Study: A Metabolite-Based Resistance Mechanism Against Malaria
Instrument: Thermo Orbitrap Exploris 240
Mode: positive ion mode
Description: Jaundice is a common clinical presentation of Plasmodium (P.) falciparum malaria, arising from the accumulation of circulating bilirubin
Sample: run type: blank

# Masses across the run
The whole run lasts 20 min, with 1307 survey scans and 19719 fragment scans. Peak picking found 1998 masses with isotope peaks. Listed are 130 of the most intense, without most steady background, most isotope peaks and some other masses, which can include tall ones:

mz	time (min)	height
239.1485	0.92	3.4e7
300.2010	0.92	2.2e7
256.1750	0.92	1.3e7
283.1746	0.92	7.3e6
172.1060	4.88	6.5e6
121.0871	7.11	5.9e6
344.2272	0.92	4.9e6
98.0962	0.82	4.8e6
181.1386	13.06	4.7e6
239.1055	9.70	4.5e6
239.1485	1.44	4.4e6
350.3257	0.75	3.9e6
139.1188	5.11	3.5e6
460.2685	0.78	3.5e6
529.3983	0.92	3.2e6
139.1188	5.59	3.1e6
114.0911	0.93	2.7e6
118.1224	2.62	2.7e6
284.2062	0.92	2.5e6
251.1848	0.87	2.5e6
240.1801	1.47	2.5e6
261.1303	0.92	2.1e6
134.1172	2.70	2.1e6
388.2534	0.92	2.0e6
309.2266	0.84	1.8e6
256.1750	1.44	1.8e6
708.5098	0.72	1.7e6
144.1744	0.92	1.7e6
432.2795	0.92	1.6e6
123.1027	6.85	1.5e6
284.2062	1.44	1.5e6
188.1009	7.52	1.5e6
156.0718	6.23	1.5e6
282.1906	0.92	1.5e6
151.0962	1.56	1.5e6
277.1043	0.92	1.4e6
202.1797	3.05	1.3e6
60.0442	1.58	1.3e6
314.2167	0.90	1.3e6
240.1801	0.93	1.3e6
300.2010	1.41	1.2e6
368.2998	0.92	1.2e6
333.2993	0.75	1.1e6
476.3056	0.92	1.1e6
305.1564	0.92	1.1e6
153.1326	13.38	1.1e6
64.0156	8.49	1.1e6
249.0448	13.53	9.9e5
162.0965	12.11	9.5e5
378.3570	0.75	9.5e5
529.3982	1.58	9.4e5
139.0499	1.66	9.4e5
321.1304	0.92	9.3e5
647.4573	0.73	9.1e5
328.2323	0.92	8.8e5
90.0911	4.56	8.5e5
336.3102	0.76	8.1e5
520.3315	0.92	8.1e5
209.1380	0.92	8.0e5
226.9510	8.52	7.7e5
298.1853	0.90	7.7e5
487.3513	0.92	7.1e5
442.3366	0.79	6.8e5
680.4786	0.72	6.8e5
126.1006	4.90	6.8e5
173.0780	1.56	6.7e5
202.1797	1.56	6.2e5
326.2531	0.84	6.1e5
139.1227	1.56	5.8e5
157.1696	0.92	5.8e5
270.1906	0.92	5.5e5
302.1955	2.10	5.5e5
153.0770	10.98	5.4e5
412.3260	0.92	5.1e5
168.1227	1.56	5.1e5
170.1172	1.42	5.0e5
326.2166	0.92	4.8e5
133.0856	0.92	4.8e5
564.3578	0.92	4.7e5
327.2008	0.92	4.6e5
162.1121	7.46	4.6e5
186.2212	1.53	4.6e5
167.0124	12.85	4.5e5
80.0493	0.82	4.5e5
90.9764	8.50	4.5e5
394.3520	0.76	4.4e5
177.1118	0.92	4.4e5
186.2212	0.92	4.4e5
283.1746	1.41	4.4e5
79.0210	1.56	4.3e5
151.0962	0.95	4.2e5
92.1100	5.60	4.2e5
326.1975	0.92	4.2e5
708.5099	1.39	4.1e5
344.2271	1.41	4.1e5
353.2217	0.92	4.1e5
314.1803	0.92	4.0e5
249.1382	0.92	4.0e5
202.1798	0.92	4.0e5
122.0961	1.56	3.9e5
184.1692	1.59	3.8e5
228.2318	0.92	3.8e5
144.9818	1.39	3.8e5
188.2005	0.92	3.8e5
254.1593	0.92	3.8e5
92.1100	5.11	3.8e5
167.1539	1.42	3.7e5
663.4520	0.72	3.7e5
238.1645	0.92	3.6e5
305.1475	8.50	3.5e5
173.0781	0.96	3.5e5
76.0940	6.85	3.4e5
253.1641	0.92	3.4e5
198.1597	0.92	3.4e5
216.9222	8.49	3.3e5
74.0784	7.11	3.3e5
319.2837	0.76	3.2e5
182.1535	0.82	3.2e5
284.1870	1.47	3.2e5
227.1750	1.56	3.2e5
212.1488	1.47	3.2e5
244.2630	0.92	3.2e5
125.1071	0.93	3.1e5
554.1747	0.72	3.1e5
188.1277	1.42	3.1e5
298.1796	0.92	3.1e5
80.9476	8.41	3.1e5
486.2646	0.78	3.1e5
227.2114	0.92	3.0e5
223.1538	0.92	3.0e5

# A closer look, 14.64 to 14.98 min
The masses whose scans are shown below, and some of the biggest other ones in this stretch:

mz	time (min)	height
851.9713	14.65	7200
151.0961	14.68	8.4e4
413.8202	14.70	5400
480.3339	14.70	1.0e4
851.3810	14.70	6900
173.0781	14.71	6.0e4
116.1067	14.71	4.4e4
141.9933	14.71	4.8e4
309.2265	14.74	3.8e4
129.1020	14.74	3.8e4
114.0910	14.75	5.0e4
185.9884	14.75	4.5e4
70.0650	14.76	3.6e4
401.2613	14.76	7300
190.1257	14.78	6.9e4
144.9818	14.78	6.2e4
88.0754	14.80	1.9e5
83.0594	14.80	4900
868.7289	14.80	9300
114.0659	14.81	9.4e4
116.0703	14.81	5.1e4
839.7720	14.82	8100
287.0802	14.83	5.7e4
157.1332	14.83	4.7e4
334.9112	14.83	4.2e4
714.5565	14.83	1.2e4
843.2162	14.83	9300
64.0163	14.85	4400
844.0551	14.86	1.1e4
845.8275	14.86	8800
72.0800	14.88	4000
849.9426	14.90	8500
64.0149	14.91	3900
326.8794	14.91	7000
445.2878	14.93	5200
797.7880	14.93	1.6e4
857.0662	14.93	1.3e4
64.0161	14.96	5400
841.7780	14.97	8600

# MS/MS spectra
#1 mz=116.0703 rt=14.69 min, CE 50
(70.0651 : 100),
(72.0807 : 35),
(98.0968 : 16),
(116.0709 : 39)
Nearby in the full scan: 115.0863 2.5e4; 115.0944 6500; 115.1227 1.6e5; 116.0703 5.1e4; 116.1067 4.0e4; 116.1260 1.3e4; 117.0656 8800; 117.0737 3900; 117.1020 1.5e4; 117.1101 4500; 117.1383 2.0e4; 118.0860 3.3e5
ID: Best structure, with high confidence: Proline, O=C(O)C1CCCN1 (C5H9NO2, [M+H]+). Class: Carboxylic acids and derivatives.
Fragment ions: m/z 70.0651 C4H8N+ pyrrolinium (proline/pyrrolidine immonium) | m/z 72.0807 C4H10N+ | m/z 116.0709 precursor
Ranked candidates for C5H9NO2 [M+H]+: Proline, O=C(O)C1CCCN1: 0.95 | not listed: 0.05

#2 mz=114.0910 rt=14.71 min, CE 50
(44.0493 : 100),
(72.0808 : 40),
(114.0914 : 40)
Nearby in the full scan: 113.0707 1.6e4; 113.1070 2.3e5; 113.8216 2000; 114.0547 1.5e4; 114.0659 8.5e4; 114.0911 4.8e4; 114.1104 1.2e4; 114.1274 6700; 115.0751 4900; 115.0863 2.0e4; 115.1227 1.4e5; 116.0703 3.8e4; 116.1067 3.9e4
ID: Ion formula C6H12NO+; adduct and structure open.
Fragment ions: m/z 44.0493 C2H6N+ | m/z 72.0808 C4H10N+ | m/z 114.0914 precursor

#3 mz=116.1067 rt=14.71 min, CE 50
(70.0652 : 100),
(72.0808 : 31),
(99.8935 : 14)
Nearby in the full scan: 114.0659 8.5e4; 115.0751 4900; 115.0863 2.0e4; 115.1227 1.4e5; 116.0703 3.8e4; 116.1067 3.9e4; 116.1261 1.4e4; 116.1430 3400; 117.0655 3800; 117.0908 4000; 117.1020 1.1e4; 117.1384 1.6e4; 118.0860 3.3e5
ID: Ion formula C6H14NO+; adduct and structure open.
Fragment ions: m/z 70.0652 C4H8N+ | m/z 72.0808 C4H10N+

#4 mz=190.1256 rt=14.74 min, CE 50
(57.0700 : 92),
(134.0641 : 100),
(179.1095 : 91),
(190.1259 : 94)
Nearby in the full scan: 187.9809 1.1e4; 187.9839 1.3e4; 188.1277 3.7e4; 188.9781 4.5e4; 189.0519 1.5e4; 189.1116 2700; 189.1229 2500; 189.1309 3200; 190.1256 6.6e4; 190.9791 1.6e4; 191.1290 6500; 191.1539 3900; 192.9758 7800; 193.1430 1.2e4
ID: Ion formula C9H20NOS+; adduct and structure open.
Fragment ions: m/z 57.0700 C4H9+ | m/z 134.0641 C5H12NOS+ | m/z 190.1259 precursor

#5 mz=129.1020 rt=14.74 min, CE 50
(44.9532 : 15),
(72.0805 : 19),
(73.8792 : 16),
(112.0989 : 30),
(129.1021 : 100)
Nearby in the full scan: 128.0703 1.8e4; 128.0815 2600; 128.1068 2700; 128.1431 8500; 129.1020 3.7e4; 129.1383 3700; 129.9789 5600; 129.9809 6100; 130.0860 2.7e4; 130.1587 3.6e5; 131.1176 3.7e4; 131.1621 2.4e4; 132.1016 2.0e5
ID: Ion formula C6H13N2O+; adduct and structure open.
Fragment ions: m/z 72.0805 C4H10N+ | m/z 129.1021 precursor

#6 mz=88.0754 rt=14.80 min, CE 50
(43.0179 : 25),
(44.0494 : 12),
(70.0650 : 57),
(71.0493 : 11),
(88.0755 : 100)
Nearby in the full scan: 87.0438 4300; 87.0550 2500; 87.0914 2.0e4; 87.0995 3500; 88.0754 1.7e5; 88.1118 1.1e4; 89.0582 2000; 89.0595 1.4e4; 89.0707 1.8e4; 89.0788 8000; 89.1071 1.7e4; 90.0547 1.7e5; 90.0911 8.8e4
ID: C4H10NO+; most likely C4H9NO as [M+H]+. No structure assigned.
Fragment ions: m/z 43.0179 C2H3O+ | m/z 44.0494 C2H6N+ | m/z 70.0650 C4H8N+ | m/z 71.0493 C4H7O+ | m/z 88.0755 precursor
Ranked candidates for C4H9NO [M+H]+: 3-aminobutan-2-one, CC(=O)C(C)N: 0.23 | 4-iminobutan-2-ol, CC(O)CC=N: 0.03 | not listed: 0.74

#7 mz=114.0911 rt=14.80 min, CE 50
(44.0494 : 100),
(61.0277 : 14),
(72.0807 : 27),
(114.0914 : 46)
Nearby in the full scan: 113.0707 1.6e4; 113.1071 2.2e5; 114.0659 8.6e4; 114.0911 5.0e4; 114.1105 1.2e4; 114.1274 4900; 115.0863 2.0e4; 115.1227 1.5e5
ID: Ion formula C6H12NO+; adduct and structure open.
Fragment ions: m/z 44.0494 C2H6N+ | m/z 72.0807 C4H10N+ | m/z 114.0914 precursor
Ranked candidates: 1-(2,3-dimethylaziridin-1-yl)ethanone, CC(=O)N1C(C)C1C as [M+H]+: 0.09 | 1-(2,2-dimethylaziridin-1-yl)ethanone, CC(=O)N1CC1(C)C as [M+H]+: 0.06 | Norleucine, CCCCC(N)C(=O)O as [M+H-H2O]+: 0.04 | not listed: 0.81

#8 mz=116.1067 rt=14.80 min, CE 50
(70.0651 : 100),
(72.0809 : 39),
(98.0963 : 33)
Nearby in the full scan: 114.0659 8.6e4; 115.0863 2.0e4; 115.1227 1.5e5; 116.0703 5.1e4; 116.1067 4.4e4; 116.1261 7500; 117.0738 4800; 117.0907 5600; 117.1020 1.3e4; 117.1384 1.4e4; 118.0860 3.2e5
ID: Ion formula C6H14NO+; adduct and structure open.
Fragment ions: m/z 70.0651 C4H8N+ | m/z 72.0809 C4H10N+ | m/z 98.0963 C6H12N+

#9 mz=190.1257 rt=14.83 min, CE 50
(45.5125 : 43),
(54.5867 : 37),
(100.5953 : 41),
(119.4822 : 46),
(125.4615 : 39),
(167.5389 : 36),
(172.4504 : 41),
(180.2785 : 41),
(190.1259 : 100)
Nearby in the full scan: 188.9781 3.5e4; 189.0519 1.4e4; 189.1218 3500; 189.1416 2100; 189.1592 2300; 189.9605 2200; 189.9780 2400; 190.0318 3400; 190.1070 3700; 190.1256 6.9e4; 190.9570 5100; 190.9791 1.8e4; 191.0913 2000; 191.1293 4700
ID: Ion formula C9H20NOS+; adduct and structure open. A better scan would help confirm this. Some main peaks are unassigned, so the spectrum may be mixed.

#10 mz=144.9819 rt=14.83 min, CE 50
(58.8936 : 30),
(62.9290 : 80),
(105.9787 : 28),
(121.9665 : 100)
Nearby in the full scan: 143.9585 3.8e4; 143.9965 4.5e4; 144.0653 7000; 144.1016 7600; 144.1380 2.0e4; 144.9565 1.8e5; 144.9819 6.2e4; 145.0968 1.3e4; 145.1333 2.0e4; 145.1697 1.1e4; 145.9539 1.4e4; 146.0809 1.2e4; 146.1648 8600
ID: Likely inorganic or metal-containing ion. The spectrum may be mixed.

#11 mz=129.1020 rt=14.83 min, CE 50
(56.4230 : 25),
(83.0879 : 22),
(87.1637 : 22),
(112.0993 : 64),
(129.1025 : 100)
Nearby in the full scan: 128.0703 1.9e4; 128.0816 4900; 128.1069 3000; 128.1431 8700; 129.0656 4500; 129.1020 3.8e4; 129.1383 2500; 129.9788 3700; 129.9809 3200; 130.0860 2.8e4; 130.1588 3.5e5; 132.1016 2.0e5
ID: Ion formula C6H13N2O+; adduct and structure open. A better scan would help confirm this.

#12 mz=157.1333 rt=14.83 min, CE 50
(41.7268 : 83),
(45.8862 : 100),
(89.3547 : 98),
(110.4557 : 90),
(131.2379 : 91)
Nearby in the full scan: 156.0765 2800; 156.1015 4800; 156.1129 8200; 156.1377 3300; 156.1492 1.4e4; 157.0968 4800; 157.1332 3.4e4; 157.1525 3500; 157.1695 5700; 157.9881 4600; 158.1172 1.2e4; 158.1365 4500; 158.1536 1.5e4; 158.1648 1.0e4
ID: Best ion formula, uncertain: C8H17N2O+. A better scan would help confirm this. Some main peaks are unassigned, so the spectrum may be mixed.

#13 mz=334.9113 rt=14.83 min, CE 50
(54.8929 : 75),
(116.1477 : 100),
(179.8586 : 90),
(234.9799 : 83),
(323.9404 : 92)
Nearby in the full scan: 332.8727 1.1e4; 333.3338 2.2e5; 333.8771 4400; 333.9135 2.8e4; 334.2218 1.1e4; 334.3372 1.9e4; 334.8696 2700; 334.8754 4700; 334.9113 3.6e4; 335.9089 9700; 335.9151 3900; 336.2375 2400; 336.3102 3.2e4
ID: Likely inorganic or metal-containing ion.

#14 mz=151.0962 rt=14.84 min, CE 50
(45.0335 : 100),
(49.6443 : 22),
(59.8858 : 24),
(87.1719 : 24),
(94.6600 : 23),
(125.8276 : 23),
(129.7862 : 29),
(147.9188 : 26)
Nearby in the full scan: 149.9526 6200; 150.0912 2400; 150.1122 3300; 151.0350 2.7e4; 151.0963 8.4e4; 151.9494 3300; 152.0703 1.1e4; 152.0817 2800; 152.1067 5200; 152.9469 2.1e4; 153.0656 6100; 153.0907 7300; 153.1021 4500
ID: C6H15O4+; most likely C6H14O4 as [M+H]+. No structure assigned. Some main peaks are unassigned, so the spectrum may be mixed.

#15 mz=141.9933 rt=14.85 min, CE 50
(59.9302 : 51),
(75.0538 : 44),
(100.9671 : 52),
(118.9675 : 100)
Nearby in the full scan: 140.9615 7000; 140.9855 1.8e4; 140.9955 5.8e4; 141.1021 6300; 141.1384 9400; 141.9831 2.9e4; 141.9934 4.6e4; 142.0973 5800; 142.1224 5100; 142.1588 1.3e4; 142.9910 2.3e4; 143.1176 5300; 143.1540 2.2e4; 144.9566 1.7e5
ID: Likely inorganic or metal-containing ion. A better scan would help confirm this. The spectrum may be mixed.

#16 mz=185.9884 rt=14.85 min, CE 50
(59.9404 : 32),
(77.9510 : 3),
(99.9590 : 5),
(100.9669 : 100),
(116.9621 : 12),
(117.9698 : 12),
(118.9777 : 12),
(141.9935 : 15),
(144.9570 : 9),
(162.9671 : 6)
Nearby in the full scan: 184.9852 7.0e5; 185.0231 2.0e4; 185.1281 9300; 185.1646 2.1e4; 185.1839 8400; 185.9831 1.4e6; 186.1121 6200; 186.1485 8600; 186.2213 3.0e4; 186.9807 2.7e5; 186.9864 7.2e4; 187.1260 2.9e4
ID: Likely inorganic or metal-containing ion. The spectrum may be mixed.

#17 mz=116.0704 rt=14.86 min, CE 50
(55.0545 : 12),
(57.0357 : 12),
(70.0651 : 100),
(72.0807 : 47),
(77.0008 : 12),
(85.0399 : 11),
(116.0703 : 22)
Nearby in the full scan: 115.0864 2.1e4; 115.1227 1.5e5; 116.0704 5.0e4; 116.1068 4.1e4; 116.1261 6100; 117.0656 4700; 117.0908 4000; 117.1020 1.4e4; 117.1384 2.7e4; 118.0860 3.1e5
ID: [M+H]+ of C5H9NO2; best candidate, uncertain: Proline, O=C(O)C1CCCN1. Class: Carboxylic acids and derivatives. The spectrum may be mixed.
Fragment ions: m/z 55.0545 C4H7+ | m/z 70.0651 C4H8N+ | m/z 72.0807 C4H10N+ | m/z 116.0703 precursor
Ranked candidates for C5H9NO2 [M+H]+: Proline, O=C(O)C1CCCN1: 0.65 | 2-imino-3-methylbutanoic acid, CC(C)C(=N)C(=O)O: 0.04 | 2-(prop-1-enylamino)acetic acid, CC=CNCC(=O)O: 0.03 | not listed: 0.28

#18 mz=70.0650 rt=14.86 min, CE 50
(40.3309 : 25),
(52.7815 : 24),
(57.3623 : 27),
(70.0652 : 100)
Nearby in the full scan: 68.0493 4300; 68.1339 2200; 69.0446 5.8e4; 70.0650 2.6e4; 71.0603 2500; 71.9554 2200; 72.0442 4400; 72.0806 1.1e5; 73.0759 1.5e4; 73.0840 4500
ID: Ion formula C4H8N+; adduct and structure open. May be an in-source fragment.

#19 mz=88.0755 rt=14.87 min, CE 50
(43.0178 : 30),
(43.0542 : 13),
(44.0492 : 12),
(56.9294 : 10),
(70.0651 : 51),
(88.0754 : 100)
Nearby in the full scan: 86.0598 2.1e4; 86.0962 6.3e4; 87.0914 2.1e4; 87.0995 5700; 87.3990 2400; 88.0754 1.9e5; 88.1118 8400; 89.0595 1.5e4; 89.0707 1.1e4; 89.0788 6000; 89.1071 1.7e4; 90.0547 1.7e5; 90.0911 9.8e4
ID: Ion formula C4H10NO+; adduct and structure open.
Fragment ions: m/z 43.0178 C2H3O+ | m/z 43.0542 C3H7+ | m/z 44.0492 C2H6N+ | m/z 70.0651 C4H8N+ | m/z 88.0754 precursor

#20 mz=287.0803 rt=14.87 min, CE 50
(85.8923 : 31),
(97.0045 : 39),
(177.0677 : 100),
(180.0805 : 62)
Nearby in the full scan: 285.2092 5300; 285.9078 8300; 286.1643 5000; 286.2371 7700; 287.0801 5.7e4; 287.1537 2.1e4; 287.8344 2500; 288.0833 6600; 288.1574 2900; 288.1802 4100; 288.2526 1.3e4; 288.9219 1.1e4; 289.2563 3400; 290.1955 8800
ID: Best ion formula, uncertain: C9H21O6P2+. A better scan would help confirm this.
Fragment ions: m/z 97.0045 CH6O3P+ | m/z 177.0677 C7H14O3P+
Ranked candidates for C9H20O6P2 [M+H]+: CCC1(COP(C)(=O)OC)COP(C)(=O)OC1: 0.33 | not listed: 0.67

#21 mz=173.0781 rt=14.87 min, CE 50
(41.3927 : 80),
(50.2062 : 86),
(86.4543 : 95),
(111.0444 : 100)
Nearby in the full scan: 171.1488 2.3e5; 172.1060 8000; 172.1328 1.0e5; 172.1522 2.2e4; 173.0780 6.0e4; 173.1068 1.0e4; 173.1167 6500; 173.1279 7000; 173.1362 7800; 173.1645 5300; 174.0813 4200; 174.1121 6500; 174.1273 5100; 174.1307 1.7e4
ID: Ion formula C6H14NaO4+; adduct and structure open. This ion alone may not settle the call. Some main peaks are unassigned, so the spectrum may be mixed.

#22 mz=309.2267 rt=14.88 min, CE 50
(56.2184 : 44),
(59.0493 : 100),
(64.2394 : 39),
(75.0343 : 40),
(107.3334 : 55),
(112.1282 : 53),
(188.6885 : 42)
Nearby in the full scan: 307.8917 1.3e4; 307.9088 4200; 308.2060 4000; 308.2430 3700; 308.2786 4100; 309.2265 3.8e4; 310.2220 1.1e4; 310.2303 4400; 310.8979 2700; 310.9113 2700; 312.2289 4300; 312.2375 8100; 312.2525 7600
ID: Best ion formula, uncertain: C15H33O6+. Some main peaks are unassigned, so the spectrum may be mixed.

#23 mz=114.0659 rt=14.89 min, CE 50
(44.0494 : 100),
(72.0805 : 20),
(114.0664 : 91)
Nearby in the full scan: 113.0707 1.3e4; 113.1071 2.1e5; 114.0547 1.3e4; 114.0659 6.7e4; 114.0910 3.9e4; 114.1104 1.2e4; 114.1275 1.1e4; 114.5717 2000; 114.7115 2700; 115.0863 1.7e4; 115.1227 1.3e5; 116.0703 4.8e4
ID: [M+H]+ of C4H7N3O, probably Creatinine, CN1CC(=O)NC1=N. The spectrum may be mixed.
Fragment ions: m/z 44.0494 C2H6N+ | m/z 114.0664 precursor
Ranked candidates for C4H7N3O [M+H]+: Creatinine, CN1CC(=O)NC1=N: 0.86 | not listed: 0.14

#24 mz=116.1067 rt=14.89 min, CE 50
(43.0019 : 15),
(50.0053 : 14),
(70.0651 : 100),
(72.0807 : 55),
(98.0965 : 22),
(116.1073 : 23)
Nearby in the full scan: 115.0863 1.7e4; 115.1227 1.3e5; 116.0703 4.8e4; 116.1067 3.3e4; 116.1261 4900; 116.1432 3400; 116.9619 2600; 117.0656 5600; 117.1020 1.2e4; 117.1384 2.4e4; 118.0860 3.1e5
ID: Ion formula C6H14NO+; adduct and structure open.
Fragment ions: m/z 70.0651 C4H8N+ | m/z 72.0807 C4H10N+ | m/z 98.0965 C6H12N+ | m/z 116.1073 precursor

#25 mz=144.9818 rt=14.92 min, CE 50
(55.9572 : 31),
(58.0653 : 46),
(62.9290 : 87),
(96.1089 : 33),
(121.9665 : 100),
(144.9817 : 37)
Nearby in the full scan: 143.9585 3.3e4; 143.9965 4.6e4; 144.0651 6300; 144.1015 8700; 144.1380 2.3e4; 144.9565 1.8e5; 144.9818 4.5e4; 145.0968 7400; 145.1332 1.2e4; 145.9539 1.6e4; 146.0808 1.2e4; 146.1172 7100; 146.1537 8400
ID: Likely inorganic or metal-containing ion. The spectrum may be mixed.

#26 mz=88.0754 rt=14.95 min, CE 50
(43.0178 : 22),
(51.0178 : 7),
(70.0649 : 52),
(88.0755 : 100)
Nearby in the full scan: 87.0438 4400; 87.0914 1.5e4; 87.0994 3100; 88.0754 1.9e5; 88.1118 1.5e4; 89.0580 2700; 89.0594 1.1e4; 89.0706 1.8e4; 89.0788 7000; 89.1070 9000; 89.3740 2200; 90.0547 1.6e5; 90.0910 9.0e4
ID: C4H10NO+; most likely C4H9NO as [M+H]+. No structure assigned.
Fragment ions: m/z 43.0178 C2H3O+ | m/z 70.0649 C4H8N+ | m/z 88.0755 precursor
Ranked candidates for C4H9NO [M+H]+: 2-(1-Aziridinyl)ethanol, OCCN1CC1: 0.11 | not listed: 0.89

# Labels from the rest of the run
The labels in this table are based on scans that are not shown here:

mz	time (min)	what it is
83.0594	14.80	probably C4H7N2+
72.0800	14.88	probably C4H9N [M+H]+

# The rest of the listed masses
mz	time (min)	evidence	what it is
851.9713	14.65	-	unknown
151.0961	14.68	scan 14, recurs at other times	probably C6H14O4 [M+H]+ (the spectrum may be mixed) (perhaps background, or a peak's tail)
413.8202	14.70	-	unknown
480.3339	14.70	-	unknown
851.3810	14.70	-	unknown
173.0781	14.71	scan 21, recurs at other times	probably C6H14NaO4+ (the spectrum may be mixed) (perhaps background, or a peak's tail)
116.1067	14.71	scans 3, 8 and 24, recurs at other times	C6H14NO+ (perhaps background, or a peak's tail)
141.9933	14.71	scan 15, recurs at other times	probably an inorganic or metal-containing ion (perhaps background, or a peak's tail)
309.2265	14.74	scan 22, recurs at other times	tentatively C15H33O6+ (the spectrum may be mixed) (perhaps background, or a peak's tail)
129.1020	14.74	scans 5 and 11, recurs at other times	C6H13N2O+ (perhaps background, or a peak's tail)
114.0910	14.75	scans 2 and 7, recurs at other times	C6H12NO+ (perhaps background, or a peak's tail)
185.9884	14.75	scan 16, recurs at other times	probably an inorganic or metal-containing ion (perhaps background, or a peak's tail)
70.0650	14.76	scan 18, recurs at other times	probably C4H8N+ (perhaps background, or a peak's tail)
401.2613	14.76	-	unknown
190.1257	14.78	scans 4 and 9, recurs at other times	C9H20NOS+ (perhaps background, or a peak's tail)
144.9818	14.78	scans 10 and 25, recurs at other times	probably an inorganic or metal-containing ion (perhaps background, or a peak's tail)
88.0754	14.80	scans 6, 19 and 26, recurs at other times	probably C4H9NO [M+H]+ (perhaps background, or a peak's tail)
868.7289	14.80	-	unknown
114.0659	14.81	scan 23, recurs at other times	likely Creatinine, C4H7N3O [M+H]+ (the spectrum may be mixed) (perhaps background, or a peak's tail)
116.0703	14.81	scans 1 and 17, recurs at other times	Proline, C5H9NO2 [M+H]+ (perhaps background, or a peak's tail)
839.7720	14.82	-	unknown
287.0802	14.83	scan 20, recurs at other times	tentatively C9H21O6P2+ (perhaps background, or a peak's tail)
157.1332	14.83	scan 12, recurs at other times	tentatively C8H17N2O+ (the spectrum may be mixed) (perhaps background, or a peak's tail)
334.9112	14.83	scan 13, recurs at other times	probably an inorganic or metal-containing ion (perhaps background, or a peak's tail)
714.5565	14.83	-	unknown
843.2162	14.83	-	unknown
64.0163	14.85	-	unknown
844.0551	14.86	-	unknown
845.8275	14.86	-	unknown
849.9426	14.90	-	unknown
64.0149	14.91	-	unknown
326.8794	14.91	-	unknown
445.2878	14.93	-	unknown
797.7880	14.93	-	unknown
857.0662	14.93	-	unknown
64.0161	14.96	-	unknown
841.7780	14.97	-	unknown